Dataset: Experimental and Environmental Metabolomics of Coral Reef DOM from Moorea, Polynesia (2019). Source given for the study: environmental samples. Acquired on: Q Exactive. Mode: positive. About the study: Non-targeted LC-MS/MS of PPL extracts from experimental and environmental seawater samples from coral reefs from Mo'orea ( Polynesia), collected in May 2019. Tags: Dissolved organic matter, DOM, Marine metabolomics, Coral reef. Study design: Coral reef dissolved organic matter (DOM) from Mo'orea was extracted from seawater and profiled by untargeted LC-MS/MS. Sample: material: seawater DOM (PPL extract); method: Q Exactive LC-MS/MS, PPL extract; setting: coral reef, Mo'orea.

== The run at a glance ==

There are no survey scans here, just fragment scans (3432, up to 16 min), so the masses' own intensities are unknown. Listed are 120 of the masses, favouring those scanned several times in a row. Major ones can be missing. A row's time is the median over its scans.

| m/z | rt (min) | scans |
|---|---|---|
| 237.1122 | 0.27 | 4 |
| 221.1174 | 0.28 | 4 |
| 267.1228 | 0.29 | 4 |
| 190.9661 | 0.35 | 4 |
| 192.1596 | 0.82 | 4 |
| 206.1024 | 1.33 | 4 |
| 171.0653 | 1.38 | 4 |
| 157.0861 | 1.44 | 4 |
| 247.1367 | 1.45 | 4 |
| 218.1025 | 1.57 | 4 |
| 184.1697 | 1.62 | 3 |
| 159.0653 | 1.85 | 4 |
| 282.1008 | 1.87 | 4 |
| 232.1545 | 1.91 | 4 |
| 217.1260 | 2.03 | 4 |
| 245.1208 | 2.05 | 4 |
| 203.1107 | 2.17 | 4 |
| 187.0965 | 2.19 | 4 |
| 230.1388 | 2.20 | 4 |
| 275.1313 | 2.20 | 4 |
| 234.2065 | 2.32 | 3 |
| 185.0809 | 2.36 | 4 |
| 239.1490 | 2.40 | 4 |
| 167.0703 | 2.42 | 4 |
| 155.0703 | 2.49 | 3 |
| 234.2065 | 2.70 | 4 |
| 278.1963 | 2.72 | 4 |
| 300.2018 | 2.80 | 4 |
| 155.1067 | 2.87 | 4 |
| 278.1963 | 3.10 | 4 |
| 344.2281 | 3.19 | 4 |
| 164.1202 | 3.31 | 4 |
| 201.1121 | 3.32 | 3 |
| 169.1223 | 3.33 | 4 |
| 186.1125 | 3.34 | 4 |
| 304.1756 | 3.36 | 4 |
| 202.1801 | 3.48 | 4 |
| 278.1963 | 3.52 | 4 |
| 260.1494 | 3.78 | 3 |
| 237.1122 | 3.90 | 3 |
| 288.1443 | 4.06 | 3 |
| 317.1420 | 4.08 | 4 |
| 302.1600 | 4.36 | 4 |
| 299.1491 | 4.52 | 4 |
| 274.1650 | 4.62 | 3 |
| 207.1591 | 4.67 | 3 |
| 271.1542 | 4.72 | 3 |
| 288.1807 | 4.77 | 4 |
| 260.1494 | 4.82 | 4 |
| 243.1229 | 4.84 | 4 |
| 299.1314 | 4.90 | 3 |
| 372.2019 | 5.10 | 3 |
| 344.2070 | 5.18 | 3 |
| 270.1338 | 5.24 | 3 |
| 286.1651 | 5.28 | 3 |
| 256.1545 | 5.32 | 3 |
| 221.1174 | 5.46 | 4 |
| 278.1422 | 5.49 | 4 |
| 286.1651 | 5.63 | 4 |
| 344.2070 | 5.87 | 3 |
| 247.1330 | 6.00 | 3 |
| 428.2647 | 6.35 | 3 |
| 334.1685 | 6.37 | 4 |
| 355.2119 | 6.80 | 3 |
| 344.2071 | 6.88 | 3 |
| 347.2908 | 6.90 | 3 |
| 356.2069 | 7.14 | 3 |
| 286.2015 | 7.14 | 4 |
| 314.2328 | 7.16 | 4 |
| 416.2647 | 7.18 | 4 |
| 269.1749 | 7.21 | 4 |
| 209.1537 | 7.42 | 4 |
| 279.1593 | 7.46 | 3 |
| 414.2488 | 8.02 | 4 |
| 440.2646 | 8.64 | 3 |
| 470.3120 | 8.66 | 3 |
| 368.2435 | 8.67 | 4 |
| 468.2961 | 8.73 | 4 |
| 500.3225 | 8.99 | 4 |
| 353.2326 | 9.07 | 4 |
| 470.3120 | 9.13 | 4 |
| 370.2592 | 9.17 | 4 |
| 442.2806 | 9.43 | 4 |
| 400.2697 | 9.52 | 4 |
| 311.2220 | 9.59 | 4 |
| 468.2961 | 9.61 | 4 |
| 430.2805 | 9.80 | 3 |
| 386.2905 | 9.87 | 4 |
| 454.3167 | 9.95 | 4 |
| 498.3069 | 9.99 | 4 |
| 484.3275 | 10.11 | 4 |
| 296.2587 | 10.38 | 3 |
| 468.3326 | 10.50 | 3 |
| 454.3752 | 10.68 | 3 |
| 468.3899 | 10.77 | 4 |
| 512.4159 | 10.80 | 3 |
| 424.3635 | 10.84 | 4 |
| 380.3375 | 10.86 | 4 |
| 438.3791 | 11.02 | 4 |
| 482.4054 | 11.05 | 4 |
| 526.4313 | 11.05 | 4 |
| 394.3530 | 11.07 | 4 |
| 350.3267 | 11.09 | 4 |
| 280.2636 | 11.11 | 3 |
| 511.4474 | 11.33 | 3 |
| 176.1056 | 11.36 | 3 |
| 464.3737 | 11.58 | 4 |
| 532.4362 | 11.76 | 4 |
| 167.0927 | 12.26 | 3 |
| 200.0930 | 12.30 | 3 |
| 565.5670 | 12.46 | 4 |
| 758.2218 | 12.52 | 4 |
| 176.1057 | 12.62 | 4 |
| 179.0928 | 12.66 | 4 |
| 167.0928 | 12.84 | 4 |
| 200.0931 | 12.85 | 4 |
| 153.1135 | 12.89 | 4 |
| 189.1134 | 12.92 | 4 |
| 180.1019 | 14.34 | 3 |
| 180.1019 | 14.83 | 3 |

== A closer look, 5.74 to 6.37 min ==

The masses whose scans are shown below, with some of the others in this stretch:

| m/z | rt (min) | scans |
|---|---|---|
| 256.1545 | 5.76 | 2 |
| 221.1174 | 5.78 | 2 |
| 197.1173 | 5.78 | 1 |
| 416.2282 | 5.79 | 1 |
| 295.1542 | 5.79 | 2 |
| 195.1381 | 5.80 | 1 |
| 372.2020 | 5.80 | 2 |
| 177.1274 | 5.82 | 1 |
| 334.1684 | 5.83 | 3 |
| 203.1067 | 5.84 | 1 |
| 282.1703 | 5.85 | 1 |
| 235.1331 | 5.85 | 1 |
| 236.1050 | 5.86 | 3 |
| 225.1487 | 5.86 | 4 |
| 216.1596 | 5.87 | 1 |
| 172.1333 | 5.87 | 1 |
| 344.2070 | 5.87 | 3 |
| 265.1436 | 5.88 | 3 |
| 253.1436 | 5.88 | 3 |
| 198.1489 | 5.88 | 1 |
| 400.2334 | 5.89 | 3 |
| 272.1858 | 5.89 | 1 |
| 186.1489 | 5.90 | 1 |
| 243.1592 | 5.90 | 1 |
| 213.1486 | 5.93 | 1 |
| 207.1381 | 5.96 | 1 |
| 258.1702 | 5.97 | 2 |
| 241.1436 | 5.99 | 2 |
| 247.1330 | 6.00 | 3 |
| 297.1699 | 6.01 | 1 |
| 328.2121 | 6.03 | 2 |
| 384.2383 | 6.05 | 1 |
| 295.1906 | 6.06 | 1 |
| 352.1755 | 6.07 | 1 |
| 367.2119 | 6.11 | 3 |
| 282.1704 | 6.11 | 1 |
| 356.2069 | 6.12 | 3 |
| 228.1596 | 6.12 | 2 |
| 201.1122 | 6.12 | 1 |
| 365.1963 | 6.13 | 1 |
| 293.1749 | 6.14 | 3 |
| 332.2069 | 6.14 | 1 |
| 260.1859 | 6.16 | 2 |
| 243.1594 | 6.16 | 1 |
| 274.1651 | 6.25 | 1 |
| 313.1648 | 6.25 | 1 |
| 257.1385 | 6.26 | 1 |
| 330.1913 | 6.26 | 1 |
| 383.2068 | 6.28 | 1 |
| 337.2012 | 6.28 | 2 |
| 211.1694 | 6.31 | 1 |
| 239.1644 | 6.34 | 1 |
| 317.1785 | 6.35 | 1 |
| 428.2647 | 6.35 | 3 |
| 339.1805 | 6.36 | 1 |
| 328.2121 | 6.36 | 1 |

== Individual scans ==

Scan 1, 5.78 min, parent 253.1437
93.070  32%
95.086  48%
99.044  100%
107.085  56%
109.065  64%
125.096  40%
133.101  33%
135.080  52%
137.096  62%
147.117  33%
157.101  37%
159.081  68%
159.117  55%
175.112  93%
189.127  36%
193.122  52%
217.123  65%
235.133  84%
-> The ion is C14H21O4+. (p = 1.00).
Annotated peaks:
  m/z 93.070 C7H9+
  m/z 95.086 C7H11+
  m/z 99.044 C5H7O2+
  m/z 107.085 C8H11+
  m/z 109.065 C7H9O+
  m/z 147.117 C11H15+
  m/z 157.101 C12H13+
  m/z 159.081 C11H11O+
  m/z 159.117 C12H15+ (C2H6O4 lost)
  m/z 175.112 C12H15O+ (C2H6O3 lost)
  m/z 189.127 C13H17O+ (CH2O2 + H2O lost)
  m/z 193.122 C12H17O2+ (C2H4O2 lost)
  m/z 217.123 C14H17O2+ (2 H2O lost)
  m/z 235.133 C14H19O3+ (H2O lost)

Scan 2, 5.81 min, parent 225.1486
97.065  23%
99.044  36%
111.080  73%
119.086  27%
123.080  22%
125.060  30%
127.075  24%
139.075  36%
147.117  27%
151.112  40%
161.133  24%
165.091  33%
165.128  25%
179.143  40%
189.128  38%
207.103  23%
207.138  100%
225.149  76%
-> The ion is C13H21O3+. (p = 1.00).
Annotated peaks:
  m/z 97.065 C6H9O+
  m/z 99.044 C5H7O2+
  m/z 111.080 C7H11O+
  m/z 119.086 C9H11+
  m/z 147.117 C11H15+ (C2H6O3 lost)
  m/z 151.112 C10H15O+ (C3H6O2 lost)
  m/z 161.133 C12H17+ (CH2O2 + H2O lost)
  m/z 165.128 C11H17O+ (C2H4O2 lost)
  m/z 179.143 C12H19O+ (CH2O2 lost)
  m/z 189.128 C13H17O+ (2 H2O lost)
  m/z 207.138 C13H19O2+ (H2O lost)
  m/z 225.149 C13H21O3+ (precursor)

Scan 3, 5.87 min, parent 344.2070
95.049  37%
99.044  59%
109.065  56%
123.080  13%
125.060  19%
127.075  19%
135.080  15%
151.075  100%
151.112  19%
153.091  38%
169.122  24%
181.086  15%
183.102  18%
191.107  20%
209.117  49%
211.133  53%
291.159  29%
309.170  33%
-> C17H30NO6+; most likely C17H26O6 as [M+NH4]+. No structure assigned. (p = 0.99).
Annotated peaks:
  m/z 95.049 C6H7O+
  m/z 99.044 C5H7O2+
  m/z 109.065 C7H9O+
  m/z 151.075 C9H11O2+
  m/z 151.112 C10H15O+
  m/z 169.122 C10H17O2+
  m/z 181.086 C10H13O3+
  m/z 183.102 C10H15O3+
  m/z 209.117 C12H17O3+
  m/z 211.133 C12H19O3+
  m/z 291.159 C17H23O4+ (2 H2O + NH3 lost)
  m/z 309.170 C17H25O5+ (H2O + NH3 lost)

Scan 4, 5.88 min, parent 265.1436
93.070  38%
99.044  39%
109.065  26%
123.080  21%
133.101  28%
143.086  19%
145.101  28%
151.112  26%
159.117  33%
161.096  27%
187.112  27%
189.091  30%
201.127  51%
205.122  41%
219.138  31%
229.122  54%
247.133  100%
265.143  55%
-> The ion is C15H21O4+. (p = 1.00).
Annotated peaks:
  m/z 93.070 C7H9+
  m/z 99.044 C5H7O2+
  m/z 109.065 C7H9O+
  m/z 143.086 C11H11+
  m/z 151.112 C10H15O+
  m/z 159.117 C12H15+
  m/z 161.096 C11H13O+
  m/z 187.112 C13H15O+ (C2H6O3 lost)
  m/z 189.091 C12H13O2+ (C3H8O2 lost)
  m/z 201.127 C14H17O+ (CH2O2 + H2O lost)
  m/z 205.122 C13H17O2+ (C2H4O2 lost)
  m/z 219.138 C14H19O2+ (CH2O2 lost)
  m/z 229.122 C15H17O2+ (2 H2O lost)
  m/z 247.133 C15H19O3+ (H2O lost)
  m/z 265.143 C15H21O4+ (precursor)

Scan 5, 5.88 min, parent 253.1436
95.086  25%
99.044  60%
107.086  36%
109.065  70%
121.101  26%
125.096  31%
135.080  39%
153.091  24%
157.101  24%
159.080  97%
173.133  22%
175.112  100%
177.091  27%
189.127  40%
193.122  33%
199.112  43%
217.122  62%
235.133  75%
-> The ion is C14H21O4+. (p = 1.00).
Annotated peaks:
  m/z 95.086 C7H11+
  m/z 99.044 C5H7O2+
  m/z 107.086 C8H11+
  m/z 109.065 C7H9O+
  m/z 157.101 C12H13+
  m/z 159.080 C11H11O+
  m/z 173.133 C13H17+ (CH4O4 lost)
  m/z 175.112 C12H15O+ (C2H6O3 lost)
  m/z 177.091 C11H13O2+ (C3H8O2 lost)
  m/z 189.127 C13H17O+ (CH2O2 + H2O lost)
  m/z 193.122 C12H17O2+ (C2H4O2 lost)
  m/z 199.112 C14H15O+ (3 H2O lost)
  m/z 217.122 C14H17O2+ (2 H2O lost)
  m/z 235.133 C14H19O3+ (H2O lost)

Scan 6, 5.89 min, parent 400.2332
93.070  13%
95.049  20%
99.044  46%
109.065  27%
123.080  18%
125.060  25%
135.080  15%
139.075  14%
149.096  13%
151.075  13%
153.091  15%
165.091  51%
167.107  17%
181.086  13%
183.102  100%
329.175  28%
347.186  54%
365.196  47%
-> C20H34NO7+; most likely C20H30O7 as [M+NH4]+. No structure assigned. (p = 0.98).
Annotated peaks:
  m/z 93.070 C7H9+
  m/z 95.049 C6H7O+
  m/z 99.044 C5H7O2+
  m/z 109.065 C7H9O+
  m/z 151.075 C9H11O2+
  m/z 181.086 C10H13O3+
  m/z 183.102 C10H15O3+
  m/z 329.175 C20H25O4+
  m/z 347.186 C20H27O5+ (2 H2O + NH3 lost)
  m/z 365.196 C20H29O6+ (H2O + NH3 lost)

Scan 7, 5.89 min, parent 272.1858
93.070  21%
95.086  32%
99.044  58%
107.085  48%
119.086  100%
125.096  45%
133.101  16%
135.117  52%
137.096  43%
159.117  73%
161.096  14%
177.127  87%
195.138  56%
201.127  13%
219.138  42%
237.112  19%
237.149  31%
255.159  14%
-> The ion is C14H26NO4+. (p = 1.00).
Annotated peaks:
  m/z 93.070 C7H9+
  m/z 95.086 C7H11+
  m/z 99.044 C5H7O2+
  m/z 107.085 C8H11+
  m/z 119.086 C9H11+
  m/z 135.117 C10H15+
  m/z 159.117 C12H15+
  m/z 161.096 C11H13O+
  m/z 177.127 C12H17O+
  m/z 195.138 C12H19O2+ (C2H7NO2 lost)
  m/z 201.127 C14H17O+
  m/z 219.138 C14H19O2+ (2 H2O + NH3 lost)
  m/z 237.149 C14H21O3+ (H2O + NH3 lost)
  m/z 255.159 C14H23O4+ (NH3 lost)

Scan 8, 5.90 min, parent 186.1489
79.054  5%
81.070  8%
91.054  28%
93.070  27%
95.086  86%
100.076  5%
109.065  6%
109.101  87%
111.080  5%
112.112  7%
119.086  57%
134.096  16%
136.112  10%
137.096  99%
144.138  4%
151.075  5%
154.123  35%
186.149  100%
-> The ion is C10H20NO2+. (p = 1.00).
Annotated peaks:
  m/z 79.054 C6H7+
  m/z 81.070 C6H9+
  m/z 91.054 C7H7+
  m/z 93.070 C7H9+
  m/z 95.086 C7H11+ (C3H9NO2 lost)
  m/z 100.076 C5H10NO+ (C5H10O lost)
  m/z 109.065 C7H9O+
  m/z 109.101 C8H13+ (C2H7NO2 lost)
  m/z 111.080 C7H11O+ (C3H9NO lost)
  m/z 112.112 C7H14N+ (C3H6O2 lost)
  m/z 119.086 C9H11+
  m/z 134.096 C9H12N+
  m/z 136.112 C9H14N+
  m/z 144.138 C8H18NO+ (C2H2O lost)
  m/z 154.123 C9H16NO+ (CH4O lost)
  m/z 186.149 C10H20NO2+ (precursor)

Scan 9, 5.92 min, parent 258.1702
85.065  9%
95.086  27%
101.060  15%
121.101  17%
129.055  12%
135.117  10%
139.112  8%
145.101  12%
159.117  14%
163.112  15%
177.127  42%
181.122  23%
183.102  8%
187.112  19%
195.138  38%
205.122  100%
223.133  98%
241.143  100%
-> Level 3: related to the [M+NH4]+ ion of Isolactarorufin, CC1(C)CC2C(C1)C(C)(O)C13CC1(COC3=O)C2O, with -C2H2 (-26.0157 Da). (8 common, 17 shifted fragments) Formula C13H20O4, [M+NH4]+. Treat the relationship as a lead only.
Annotated peaks:
  m/z 95.086 C7H11+
  m/z 135.117 C10H15+
  m/z 159.117 C12H15+
  m/z 163.112 C11H15O+
  m/z 177.127 C12H17O+
  m/z 187.112 C13H15O+
  m/z 195.138 C12H19O2+ (CH5NO2 lost)
  m/z 205.122 C13H17O2+ (2 H2O + NH3 lost)
  m/z 223.133 C13H19O3+ (H2O + NH3 lost)
  m/z 241.143 C13H21O4+ (NH3 lost)

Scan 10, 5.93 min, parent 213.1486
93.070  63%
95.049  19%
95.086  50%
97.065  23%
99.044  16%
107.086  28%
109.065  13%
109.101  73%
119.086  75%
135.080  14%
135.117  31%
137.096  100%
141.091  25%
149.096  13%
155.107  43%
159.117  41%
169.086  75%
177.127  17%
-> The ion is C12H21O3+. (p = 1.00).
Annotated peaks:
  m/z 93.070 C7H9+
  m/z 95.049 C6H7O+
  m/z 95.086 C7H11+
  m/z 97.065 C6H9O+
  m/z 99.044 C5H7O2+
  m/z 107.086 C8H11+
  m/z 109.065 C7H9O+
  m/z 109.101 C8H13+
  m/z 119.086 C9H11+
  m/z 135.117 C10H15+ (C2H6O3 lost)
  m/z 141.091 C8H13O2+ (C4H8O lost)
  m/z 155.107 C9H15O2+ (C3H6O lost)
  m/z 159.117 C12H15+ (3 H2O lost)
  m/z 169.086 C9H13O3+ (C3H8 lost)
  m/z 177.127 C12H17O+ (2 H2O lost)

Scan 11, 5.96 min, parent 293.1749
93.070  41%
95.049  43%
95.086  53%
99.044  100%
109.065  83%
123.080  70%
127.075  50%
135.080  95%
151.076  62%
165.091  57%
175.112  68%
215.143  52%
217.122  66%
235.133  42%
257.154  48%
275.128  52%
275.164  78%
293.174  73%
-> The ion is C17H25O4+. (p = 1.00).
Annotated peaks:
  m/z 93.070 C7H9+
  m/z 95.049 C6H7O+
  m/z 95.086 C7H11+
  m/z 99.044 C5H7O2+
  m/z 109.065 C7H9O+
  m/z 151.076 C9H11O2+
  m/z 175.112 C12H15O+
  m/z 215.143 C15H19O+ (C2H6O3 lost)
  m/z 217.122 C14H17O2+ (C3H8O2 lost)
  m/z 235.133 C14H19O3+ (C3H6O lost)
  m/z 257.154 C17H21O2+ (2 H2O lost)
  m/z 275.164 C17H23O3+ (H2O lost)
  m/z 293.174 C17H25O4+ (precursor)

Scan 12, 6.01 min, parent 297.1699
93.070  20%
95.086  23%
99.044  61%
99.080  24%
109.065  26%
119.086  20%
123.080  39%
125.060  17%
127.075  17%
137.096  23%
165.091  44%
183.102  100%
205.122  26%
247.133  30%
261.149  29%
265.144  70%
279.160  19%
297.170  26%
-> The ion is C16H25O5+. (p = 0.99).
Annotated peaks:
  m/z 93.070 C7H9+
  m/z 95.086 C7H11+
  m/z 99.044 C5H7O2+
  m/z 99.080 C6H11O+
  m/z 109.065 C7H9O+
  m/z 119.086 C9H11+
  m/z 183.102 C10H15O3+
  m/z 205.122 C13H17O2+ (C3H8O3 lost)
  m/z 247.133 C15H19O3+
  m/z 261.149 C16H21O3+ (2 H2O lost)
  m/z 265.144 C15H21O4+ (CH4O lost)
  m/z 279.160 C16H23O4+ (H2O lost)
  m/z 297.170 C16H25O5+ (precursor)

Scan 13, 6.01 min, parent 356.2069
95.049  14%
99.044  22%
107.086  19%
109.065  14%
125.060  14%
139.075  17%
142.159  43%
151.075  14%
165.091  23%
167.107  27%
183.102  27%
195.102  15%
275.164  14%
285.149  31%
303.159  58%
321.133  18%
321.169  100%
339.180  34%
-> The ion is C18H30NO6+. (p = 1.00).
Annotated peaks:
  m/z 95.049 C6H7O+
  m/z 99.044 C5H7O2+
  m/z 107.086 C8H11+
  m/z 109.065 C7H9O+
  m/z 151.075 C9H11O2+
  m/z 183.102 C10H15O3+
  m/z 195.102 C11H15O3+
  m/z 275.164 C17H23O3+
  m/z 285.149 C18H21O3+
  m/z 303.159 C18H23O4+ (2 H2O + NH3 lost)
  m/z 321.169 C18H25O5+ (H2O + NH3 lost)
  m/z 339.180 C18H27O6+ (NH3 lost)

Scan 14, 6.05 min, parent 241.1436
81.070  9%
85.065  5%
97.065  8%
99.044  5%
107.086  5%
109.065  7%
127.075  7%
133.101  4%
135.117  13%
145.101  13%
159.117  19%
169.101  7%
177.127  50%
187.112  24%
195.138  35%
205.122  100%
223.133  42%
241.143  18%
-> Comes out with scan 9, and the two masses fit one molecule, C13H20O4, as [M+NH4]+ there and [M+H]+ here. The ion is then C13H21O4+.
Annotated peaks:
  m/z 81.070 C6H9+
  m/z 85.065 C5H9O+
  m/z 97.065 C6H9O+
  m/z 99.044 C5H7O2+
  m/z 107.086 C8H11+
  m/z 135.117 C10H15+
  m/z 159.117 C12H15+
  m/z 169.101 C13H13+
  m/z 177.127 C12H17O+ (CH2O2 + H2O lost)
  m/z 187.112 C13H15O+ (3 H2O lost)
  m/z 205.122 C13H17O2+ (2 H2O lost)
  m/z 223.133 C13H19O3+ (H2O lost)
  m/z 241.143 C13H21O4+ (precursor)

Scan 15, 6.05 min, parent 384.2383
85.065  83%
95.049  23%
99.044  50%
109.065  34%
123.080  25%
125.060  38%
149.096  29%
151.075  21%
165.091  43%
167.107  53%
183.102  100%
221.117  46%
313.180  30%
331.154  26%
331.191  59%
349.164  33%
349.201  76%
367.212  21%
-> C20H34NO6+; most likely C20H30O6 as [M+NH4]+. No structure assigned. (p = 0.94).
Annotated peaks:
  m/z 85.065 C5H9O+
  m/z 95.049 C6H7O+
  m/z 99.044 C5H7O2+
  m/z 109.065 C7H9O+
  m/z 151.075 C9H11O2+
  m/z 183.102 C10H15O3+
  m/z 221.117 C13H17O3+
  m/z 313.180 C20H25O3+
  m/z 331.191 C20H27O4+ (2 H2O + NH3 lost)
  m/z 349.201 C20H29O5+ (H2O + NH3 lost)
  m/z 367.212 C20H31O6+ (NH3 lost)

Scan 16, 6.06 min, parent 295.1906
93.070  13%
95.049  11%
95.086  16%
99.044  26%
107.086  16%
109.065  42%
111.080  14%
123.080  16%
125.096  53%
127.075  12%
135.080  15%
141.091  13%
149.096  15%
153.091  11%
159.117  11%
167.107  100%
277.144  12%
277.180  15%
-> C17H27O4+; most likely C17H26O4 as [M+H]+. No structure assigned. (p = 0.85).
Annotated peaks:
  m/z 93.070 C7H9+
  m/z 95.049 C6H7O+
  m/z 95.086 C7H11+
  m/z 99.044 C5H7O2+
  m/z 107.086 C8H11+
  m/z 109.065 C7H9O+
  m/z 111.080 C7H11O+
  m/z 141.091 C8H13O2+
  m/z 159.117 C12H15+
  m/z 277.180 C17H25O3+ (H2O lost)

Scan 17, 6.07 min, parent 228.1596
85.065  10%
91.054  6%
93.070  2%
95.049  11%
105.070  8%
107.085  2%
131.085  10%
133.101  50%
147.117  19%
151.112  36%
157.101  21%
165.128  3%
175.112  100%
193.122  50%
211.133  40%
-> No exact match. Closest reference: Isolactarorufin, CC1(C)CC2C(C1)C(C)(O)C13CC1(COC3=O)C2O ([M+NH4]+ 284.1856), shifted by -56.0262 (-C3H4O). (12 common, 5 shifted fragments) Formula C12H18O3, [M+NH4]+. Treat the relationship as a lead only.
Annotated peaks:
  m/z 91.054 C7H7+
  m/z 93.070 C7H9+
  m/z 95.049 C6H7O+
  m/z 105.070 C8H9+
  m/z 107.085 C8H11+
  m/z 131.085 C10H11+
  m/z 147.117 C11H15+
  m/z 157.101 C12H13+
  m/z 165.128 C11H17O+ (CH5NO2 lost)
  m/z 175.112 C12H15O+ (2 H2O + NH3 lost)
  m/z 193.122 C12H17O2+ (H2O + NH3 lost)
  m/z 211.133 C12H19O3+ (NH3 lost)

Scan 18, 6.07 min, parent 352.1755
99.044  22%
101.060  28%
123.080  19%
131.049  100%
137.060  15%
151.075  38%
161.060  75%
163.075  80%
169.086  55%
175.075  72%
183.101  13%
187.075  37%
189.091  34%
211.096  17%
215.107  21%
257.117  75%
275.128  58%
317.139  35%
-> The ion is C18H26NO6+. (p = 1.00).
Annotated peaks:
  m/z 99.044 C5H7O2+
  m/z 101.060 C5H9O2+
  m/z 131.049 C9H7O+
  m/z 137.060 C8H9O2+
  m/z 151.075 C9H11O2+
  m/z 161.060 C10H9O2+
  m/z 163.075 C10H11O2+
  m/z 169.086 C9H13O3+
  m/z 175.075 C11H11O2+
  m/z 183.101 C10H15O3+
  m/z 187.075 C12H11O2+
  m/z 189.091 C12H13O2+
  m/z 211.096 C11H15O4+
  m/z 215.107 C14H15O2+
  m/z 257.117 C16H17O3+
  m/z 275.128 C16H19O4+ (C2H7NO2 lost)
  m/z 317.139 C18H21O5+ (H2O + NH3 lost)

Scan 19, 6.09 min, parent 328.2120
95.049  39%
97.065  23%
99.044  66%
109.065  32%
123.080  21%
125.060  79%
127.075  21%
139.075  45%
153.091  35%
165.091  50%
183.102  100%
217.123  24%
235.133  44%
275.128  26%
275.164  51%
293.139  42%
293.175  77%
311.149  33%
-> C17H30NO5+; most likely C17H26O5 as [M+NH4]+. No structure assigned. (p = 0.98).
Annotated peaks:
  m/z 95.049 C6H7O+
  m/z 97.065 C6H9O+
  m/z 99.044 C5H7O2+
  m/z 109.065 C7H9O+
  m/z 183.102 C10H15O3+
  m/z 217.123 C14H17O2+
  m/z 235.133 C14H19O3+
  m/z 275.164 C17H23O3+ (2 H2O + NH3 lost)
  m/z 293.175 C17H25O4+ (H2O + NH3 lost)

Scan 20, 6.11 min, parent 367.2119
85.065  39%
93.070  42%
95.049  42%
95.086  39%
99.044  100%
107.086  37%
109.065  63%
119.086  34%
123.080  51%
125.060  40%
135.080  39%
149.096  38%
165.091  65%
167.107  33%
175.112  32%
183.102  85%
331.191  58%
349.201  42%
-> The ion is C20H31O6+. This ion alone may not settle the call. (p = 0.97).
Annotated peaks:
  m/z 85.065 C5H9O+
  m/z 93.070 C7H9+
  m/z 95.049 C6H7O+
  m/z 95.086 C7H11+
  m/z 99.044 C5H7O2+
  m/z 107.086 C8H11+
  m/z 109.065 C7H9O+
  m/z 119.086 C9H11+
  m/z 175.112 C12H15O+
  m/z 183.102 C10H15O3+
  m/z 331.191 C20H27O4+ (2 H2O lost)
  m/z 349.201 C20H29O5+ (H2O lost)

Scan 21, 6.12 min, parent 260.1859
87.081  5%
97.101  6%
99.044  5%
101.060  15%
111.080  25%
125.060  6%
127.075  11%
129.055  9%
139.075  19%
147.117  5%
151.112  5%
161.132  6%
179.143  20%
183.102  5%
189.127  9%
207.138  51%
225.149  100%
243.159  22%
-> C13H26NO4+; most likely C13H22O4 as [M+NH4]+. No structure assigned. (p = 0.99).
Annotated peaks:
  m/z 87.081 C5H11O+
  m/z 97.101 C7H13+
  m/z 99.044 C5H7O2+
  m/z 101.060 C5H9O2+
  m/z 111.080 C7H11O+
  m/z 129.055 C6H9O3+
  m/z 147.117 C11H15+
  m/z 151.112 C10H15O+
  m/z 161.132 C12H17+
  m/z 179.143 C12H19O+
  m/z 183.102 C10H15O3+
  m/z 189.127 C13H17O+
  m/z 207.138 C13H19O2+ (2 H2O + NH3 lost)
  m/z 225.149 C13H21O3+ (H2O + NH3 lost)
  m/z 243.159 C13H23O4+ (NH3 lost)

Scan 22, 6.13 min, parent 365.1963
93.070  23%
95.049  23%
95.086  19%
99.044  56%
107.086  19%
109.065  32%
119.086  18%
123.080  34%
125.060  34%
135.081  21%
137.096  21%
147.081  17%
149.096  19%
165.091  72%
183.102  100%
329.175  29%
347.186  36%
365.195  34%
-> The ion is C20H29O6+. (p = 0.99).
Annotated peaks:
  m/z 93.070 C7H9+
  m/z 95.049 C6H7O+
  m/z 95.086 C7H11+
  m/z 99.044 C5H7O2+
  m/z 107.086 C8H11+
  m/z 109.065 C7H9O+
  m/z 119.086 C9H11+
  m/z 147.081 C10H11O+
  m/z 183.102 C10H15O3+
  m/z 329.175 C20H25O4+ (2 H2O lost)
  m/z 347.186 C20H27O5+ (H2O lost)
  m/z 365.195 C20H29O6+ (precursor)

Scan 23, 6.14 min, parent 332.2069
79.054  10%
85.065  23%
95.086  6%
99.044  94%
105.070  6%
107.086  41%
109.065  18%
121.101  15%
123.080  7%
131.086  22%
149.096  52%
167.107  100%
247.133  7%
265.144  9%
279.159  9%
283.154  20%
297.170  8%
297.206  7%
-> The ion is C16H30NO6+. (p = 1.00).
Annotated peaks:
  m/z 79.054 C6H7+
  m/z 85.065 C5H9O+
  m/z 95.086 C7H11+
  m/z 99.044 C5H7O2+
  m/z 105.070 C8H9+
  m/z 107.086 C8H11+
  m/z 109.065 C7H9O+
  m/z 131.086 C10H11+
  m/z 247.133 C15H19O3+
  m/z 265.144 C15H21O4+
  m/z 279.159 C16H23O4+ (2 H2O + NH3 lost)
  m/z 283.154 C15H23O5+
  m/z 297.170 C16H25O5+ (H2O + NH3 lost)

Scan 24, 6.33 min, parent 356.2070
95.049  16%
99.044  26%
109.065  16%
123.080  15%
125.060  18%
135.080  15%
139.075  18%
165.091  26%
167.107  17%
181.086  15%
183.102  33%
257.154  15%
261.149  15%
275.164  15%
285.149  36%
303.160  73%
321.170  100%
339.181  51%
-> C18H30NO6+; most likely C18H26O6 as [M+NH4]+. No structure assigned. (p = 0.99).
Annotated peaks:
  m/z 95.049 C6H7O+
  m/z 99.044 C5H7O2+
  m/z 109.065 C7H9O+
  m/z 181.086 C10H13O3+
  m/z 183.102 C10H15O3+
  m/z 257.154 C17H21O2+
  m/z 261.149 C16H21O3+
  m/z 275.164 C17H23O3+
  m/z 285.149 C18H21O3+
  m/z 303.160 C18H23O4+ (2 H2O + NH3 lost)
  m/z 321.170 C18H25O5+ (H2O + NH3 lost)
  m/z 339.181 C18H27O6+ (NH3 lost)

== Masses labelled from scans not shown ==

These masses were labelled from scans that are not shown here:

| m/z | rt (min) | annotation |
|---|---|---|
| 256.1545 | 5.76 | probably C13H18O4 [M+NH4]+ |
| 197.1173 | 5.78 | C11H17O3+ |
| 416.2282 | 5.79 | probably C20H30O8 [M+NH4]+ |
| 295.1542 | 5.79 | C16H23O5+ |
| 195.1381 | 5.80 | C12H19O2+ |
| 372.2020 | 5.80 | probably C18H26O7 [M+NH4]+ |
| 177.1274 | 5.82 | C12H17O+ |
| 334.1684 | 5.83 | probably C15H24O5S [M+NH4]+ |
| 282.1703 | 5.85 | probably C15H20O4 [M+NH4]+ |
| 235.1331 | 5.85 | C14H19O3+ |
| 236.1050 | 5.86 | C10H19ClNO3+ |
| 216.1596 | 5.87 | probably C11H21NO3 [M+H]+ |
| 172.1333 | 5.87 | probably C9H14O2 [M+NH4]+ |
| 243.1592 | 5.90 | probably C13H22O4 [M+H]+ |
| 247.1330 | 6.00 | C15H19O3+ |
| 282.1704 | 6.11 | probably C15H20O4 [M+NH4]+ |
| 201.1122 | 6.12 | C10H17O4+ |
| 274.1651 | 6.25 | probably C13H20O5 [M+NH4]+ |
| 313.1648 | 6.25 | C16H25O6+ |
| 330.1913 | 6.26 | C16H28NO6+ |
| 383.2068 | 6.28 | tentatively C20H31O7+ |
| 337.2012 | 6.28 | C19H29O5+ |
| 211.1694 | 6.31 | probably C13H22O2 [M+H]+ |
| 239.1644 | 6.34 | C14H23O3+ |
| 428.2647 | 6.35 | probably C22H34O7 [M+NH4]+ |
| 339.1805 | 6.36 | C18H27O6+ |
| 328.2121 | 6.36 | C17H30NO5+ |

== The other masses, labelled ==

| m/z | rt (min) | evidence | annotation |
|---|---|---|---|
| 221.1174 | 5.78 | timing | probably [M+H-H2O]+ of the molecule that gives 256.1545 (C13H18O4) |
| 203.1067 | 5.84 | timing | probably [M+H-2H2O]+ of the molecule that gives 256.1545 (C13H18O4) |
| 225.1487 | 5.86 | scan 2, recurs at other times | C13H21O3+ (perhaps background, or a peak's tail) |
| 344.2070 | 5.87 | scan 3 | probably C17H26O6 [M+NH4]+ |
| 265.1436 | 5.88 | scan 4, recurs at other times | C15H21O4+ (perhaps background, or a peak's tail) |
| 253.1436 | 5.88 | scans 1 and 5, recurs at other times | C14H21O4+ (perhaps background, or a peak's tail) |
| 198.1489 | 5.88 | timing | probably [M+H-H2O]+ of the molecule that gives 216.1596 (C11H21NO3) |
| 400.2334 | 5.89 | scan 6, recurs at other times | probably C20H30O7 [M+NH4]+ (perhaps background, or a peak's tail) |
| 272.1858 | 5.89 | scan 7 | C14H26NO4+ |
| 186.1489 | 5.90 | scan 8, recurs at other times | C10H20NO2+ (perhaps background, or a peak's tail) |
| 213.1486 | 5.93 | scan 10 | C12H21O3+ |
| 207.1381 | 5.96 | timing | probably [M+H-2H2O]+ of the molecule that gives 243.1592 (C13H22O4) |
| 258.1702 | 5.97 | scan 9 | probably C13H20O4 [M+NH4]+ |
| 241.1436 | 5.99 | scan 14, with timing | probably [M+H]+ of the molecule that gives 258.1702 (C13H20O4) |
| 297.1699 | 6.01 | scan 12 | C16H25O5+ |
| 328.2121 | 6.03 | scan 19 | probably C17H26O5 [M+NH4]+ |
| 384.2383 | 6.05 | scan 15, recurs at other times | probably C20H30O6 [M+NH4]+ (perhaps background, or a peak's tail) |
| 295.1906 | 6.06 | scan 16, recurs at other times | probably C17H26O4 [M+H]+ (perhaps background, or a peak's tail) |
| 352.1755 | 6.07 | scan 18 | C18H26NO6+ |
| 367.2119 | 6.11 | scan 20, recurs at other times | probably C20H31O6+ (perhaps background, or a peak's tail) |
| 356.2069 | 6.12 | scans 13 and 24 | probably C18H26O6 [M+NH4]+ |
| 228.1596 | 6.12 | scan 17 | probably C12H18O3 [M+NH4]+ |
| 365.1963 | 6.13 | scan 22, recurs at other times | C20H29O6+ (perhaps background, or a peak's tail) |
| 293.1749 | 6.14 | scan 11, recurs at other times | C17H25O4+ (perhaps background, or a peak's tail) |
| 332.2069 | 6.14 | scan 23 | C16H30NO6+ |
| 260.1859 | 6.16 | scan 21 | probably C13H22O4 [M+NH4]+ |
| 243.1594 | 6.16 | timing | probably [M+H]+ of the molecule that gives 260.1859 (C13H22O4) |
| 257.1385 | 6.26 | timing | probably [M+H]+ of the molecule that gives 274.1651 (C13H20O5) |
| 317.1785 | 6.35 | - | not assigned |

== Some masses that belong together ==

- At 5.76 min, 3 masses probably come from one molecule, C13H18O4: 256.1545 [M+NH4]+, 221.1174 [M+H-H2O]+ and 203.1067 [M+H-2H2O]+.
- At 5.87 min, 2 masses probably come from one molecule, C11H21NO3: 216.1596 [M+H]+ and 198.1489 [M+H-H2O]+.
- At 5.90 min, 2 masses probably come from one molecule, C13H22O4: 243.1592 [M+H]+ and 207.1381 [M+H-2H2O]+.
- At 5.97 min, 2 masses probably come from one molecule, C13H20O4: 258.1702 [M+NH4]+ and 241.1436 [M+H]+.
- At 6.16 min, 2 masses probably come from one molecule, C13H22O4: 260.1859 [M+NH4]+ and 243.1594 [M+H]+.
- At 6.25 min, 2 masses probably come from one molecule, C13H20O5: 274.1651 [M+NH4]+ and 257.1385 [M+H]+.